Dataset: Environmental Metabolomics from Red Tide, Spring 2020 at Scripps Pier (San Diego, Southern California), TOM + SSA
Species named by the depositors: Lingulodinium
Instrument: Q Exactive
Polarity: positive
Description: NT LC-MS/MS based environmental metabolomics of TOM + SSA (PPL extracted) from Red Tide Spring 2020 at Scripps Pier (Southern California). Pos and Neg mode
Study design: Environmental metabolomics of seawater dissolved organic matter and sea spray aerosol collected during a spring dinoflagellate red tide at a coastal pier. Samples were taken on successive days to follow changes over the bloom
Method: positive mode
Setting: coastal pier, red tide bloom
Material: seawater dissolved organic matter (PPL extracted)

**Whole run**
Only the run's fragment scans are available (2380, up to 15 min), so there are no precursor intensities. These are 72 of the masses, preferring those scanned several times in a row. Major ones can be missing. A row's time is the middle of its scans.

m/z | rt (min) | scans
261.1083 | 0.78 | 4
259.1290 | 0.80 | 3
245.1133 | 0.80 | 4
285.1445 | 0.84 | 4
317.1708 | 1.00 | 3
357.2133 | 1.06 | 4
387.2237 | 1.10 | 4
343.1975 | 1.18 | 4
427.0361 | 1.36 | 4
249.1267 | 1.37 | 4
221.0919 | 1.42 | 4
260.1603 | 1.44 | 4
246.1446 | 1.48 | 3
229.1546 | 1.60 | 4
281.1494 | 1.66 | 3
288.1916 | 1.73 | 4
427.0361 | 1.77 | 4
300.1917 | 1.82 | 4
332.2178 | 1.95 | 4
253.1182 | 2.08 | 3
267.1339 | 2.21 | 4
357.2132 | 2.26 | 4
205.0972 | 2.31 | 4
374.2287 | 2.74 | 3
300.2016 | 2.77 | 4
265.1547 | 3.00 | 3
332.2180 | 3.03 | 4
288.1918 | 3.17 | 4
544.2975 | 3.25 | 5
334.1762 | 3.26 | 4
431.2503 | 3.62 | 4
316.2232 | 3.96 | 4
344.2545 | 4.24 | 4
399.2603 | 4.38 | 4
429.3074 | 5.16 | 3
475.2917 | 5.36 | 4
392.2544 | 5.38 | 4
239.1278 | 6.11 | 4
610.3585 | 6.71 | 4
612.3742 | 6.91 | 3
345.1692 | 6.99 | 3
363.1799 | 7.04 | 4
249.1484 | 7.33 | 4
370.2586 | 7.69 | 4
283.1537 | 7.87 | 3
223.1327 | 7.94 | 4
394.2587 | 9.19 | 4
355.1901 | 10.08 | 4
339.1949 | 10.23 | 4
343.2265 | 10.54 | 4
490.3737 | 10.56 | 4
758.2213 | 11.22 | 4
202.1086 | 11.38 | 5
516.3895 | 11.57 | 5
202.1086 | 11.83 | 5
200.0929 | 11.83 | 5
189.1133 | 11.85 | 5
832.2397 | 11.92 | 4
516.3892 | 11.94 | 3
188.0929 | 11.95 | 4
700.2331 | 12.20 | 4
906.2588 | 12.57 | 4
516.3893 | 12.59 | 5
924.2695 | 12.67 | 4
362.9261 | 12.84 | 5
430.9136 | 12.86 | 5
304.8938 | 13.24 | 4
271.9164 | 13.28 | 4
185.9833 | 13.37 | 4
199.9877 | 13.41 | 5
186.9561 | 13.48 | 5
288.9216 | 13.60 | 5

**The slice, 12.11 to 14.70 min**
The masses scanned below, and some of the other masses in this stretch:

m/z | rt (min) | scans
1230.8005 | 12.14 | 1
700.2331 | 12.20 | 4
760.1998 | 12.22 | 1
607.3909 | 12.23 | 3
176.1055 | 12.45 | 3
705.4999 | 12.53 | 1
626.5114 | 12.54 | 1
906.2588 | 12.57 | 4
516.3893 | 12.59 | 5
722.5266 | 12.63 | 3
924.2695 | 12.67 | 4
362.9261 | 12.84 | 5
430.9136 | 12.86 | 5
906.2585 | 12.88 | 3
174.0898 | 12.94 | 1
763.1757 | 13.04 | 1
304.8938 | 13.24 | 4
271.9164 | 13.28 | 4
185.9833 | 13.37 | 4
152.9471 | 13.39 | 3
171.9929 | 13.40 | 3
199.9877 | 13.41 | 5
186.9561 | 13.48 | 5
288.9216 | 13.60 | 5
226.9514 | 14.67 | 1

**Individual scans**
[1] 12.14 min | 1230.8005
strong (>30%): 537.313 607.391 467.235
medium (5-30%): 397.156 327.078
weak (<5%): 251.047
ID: Ion formula probably C76H114NO8P2+. Another ion of the same compound would help confirm this. Much of the strong signal is not assigned to this ion.

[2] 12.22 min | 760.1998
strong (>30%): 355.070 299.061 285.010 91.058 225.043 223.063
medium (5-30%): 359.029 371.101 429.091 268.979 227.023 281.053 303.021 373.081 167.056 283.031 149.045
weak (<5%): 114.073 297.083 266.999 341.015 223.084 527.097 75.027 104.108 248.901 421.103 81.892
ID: Reads as siloxane background ion.

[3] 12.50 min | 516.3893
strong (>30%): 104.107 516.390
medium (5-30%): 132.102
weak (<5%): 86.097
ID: [M+H]+ of C28H53NO7; a weak lead is LDGCC 18:1, CCCCCCCCC=CCCCCCCCC(=O)OCC(O)COC(OCC[N+](C)(C)C)C(=O)[O-] or something close to it.
Annotated peaks: 86.097 C5H12N+ | 104.107 C5H14NO+ | 132.102 C6H14NO2+ | 516.390 C28H54NO7+ (precursor)

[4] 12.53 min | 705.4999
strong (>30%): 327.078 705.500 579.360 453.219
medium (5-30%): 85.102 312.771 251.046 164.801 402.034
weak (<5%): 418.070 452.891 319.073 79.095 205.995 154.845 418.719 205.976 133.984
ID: Ion formula probably C45H70O4P+.
Structure candidates for C45H69O4P [M+H]+, most likely first: 9% tris(2-nonylphenyl) phosphate, CCCCCCCCCc1ccccc1OP(=O)(Oc1ccccc1CCCCCCCCC)Oc1ccccc1CCCCCCCCC | 7% tris[2-(7-methyloctyl)phenyl] phosphate, CC(C)CCCCCCc1ccccc1OP(=O)(Oc1ccccc1CCCCCCC(C)C)Oc1ccccc1CCCCCCC(C)C | 7% tris(4-nonylphenyl) phosphate, CCCCCCCCCc1ccc(OP(=O)(Oc2ccc(CCCCCCCCC)cc2)Oc2ccc(CCCCCCCCC)cc2)cc1 | 4% CCCCCCC(C)(C)c1ccc(OP(=O)(Oc2ccc(C(C)(C)CCCCCC)cc2)Oc2ccc(C(C)(C)CCCCCC)cc2)cc1 (in silico) | 73% something else
Annotated peaks: 85.102 C6H13+ | 327.078 C18H16O4P+ | 453.219 C27H34O4P+ | 579.360 C36H52O4P+ | 705.500 C45H70O4P+ (precursor)

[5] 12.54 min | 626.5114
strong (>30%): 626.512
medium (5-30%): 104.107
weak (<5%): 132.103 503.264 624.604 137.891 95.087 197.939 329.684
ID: Tentatively the lipid Cer 38:4;O3 (C38H69NO4, [M+Na]+). Another ion of the same compound would help confirm this.
Annotated peaks: 95.087 C7H11+ | 104.107 C5H14NO+ | 132.103 C6H14NO2+ | 626.512 C38H69NNaO4+ (precursor)

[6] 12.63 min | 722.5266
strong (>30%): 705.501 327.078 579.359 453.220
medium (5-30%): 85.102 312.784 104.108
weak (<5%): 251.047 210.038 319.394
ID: Ion formula probably C45H73NO4P+.
Structure candidates for C45H69O4P [M+NH4]+, most likely first: 20% tris(4-nonylphenyl) phosphate, CCCCCCCCCc1ccc(OP(=O)(Oc2ccc(CCCCCCCCC)cc2)Oc2ccc(CCCCCCCCC)cc2)cc1 | 5% tris(2-nonylphenyl) phosphate, CCCCCCCCCc1ccccc1OP(=O)(Oc1ccccc1CCCCCCCCC)Oc1ccccc1CCCCCCCCC | 3% (3-nonylphenyl) bis(4-nonylphenyl) phosphate, CCCCCCCCCc1ccc(OP(=O)(Oc2ccc(CCCCCCCCC)cc2)Oc2cccc(CCCCCCCCC)c2)cc1 | 3% CC(C)CCCCCCc1ccc(OP(=O)(Oc2ccc(CCCCCCC(C)C)cc2)Oc2ccc(CCCCCCC(C)C)cc2)cc1 (in silico) | 69% something else
Annotated peaks: 85.102 C6H13+ | 327.078 C18H16O4P+ | 453.220 C27H34O4P+ | 579.359 C36H52O4P+ | 705.501 C45H70O4P+ loss of NH3

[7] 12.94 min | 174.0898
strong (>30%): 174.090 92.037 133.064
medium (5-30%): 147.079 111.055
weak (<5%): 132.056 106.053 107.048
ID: Losses from the precursor: HCN to 147.079. Low-mass fragments fit 132.056 C7H6N3+.

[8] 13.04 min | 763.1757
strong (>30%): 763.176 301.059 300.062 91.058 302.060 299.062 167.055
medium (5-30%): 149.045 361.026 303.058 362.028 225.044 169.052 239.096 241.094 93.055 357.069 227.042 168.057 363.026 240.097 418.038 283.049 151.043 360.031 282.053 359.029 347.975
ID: Low-mass fragments fit 93.055 C3H9O3+.

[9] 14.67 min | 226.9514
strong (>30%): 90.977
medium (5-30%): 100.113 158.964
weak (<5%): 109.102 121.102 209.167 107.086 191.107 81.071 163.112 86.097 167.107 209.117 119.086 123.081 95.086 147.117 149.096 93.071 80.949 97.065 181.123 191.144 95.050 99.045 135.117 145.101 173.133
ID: Reads as salt cluster ion.

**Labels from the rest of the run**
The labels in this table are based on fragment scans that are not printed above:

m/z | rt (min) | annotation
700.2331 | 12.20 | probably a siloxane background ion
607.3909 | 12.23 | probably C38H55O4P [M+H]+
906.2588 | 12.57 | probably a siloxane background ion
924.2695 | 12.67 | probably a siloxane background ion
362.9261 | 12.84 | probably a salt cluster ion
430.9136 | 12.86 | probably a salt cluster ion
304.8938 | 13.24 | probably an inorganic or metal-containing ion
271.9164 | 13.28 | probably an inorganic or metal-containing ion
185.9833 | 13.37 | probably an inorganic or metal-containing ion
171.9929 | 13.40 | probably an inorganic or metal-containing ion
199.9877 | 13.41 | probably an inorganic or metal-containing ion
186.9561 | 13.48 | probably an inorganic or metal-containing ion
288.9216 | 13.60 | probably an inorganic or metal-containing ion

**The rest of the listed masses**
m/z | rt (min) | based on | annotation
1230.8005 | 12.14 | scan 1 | tentatively C76H114NO8P2+ (the spectrum may be mixed)
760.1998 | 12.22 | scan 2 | probably a siloxane background ion
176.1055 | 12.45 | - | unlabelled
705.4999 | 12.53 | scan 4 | tentatively C45H70O4P+
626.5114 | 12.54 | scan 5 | tentatively Cer 38:4;O3, C38H69NO4 [M+Na]+
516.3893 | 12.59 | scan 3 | tentatively LDGCC 18:1 or an isomer, C28H53NO7 [M+H]+
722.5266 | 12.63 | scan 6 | tentatively C45H73NO4P+
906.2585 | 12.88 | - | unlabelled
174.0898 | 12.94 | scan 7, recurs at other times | unlabelled (perhaps background, or a peak's tail)
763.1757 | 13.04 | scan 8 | unlabelled
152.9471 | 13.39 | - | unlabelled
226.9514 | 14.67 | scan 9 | probably a salt cluster ion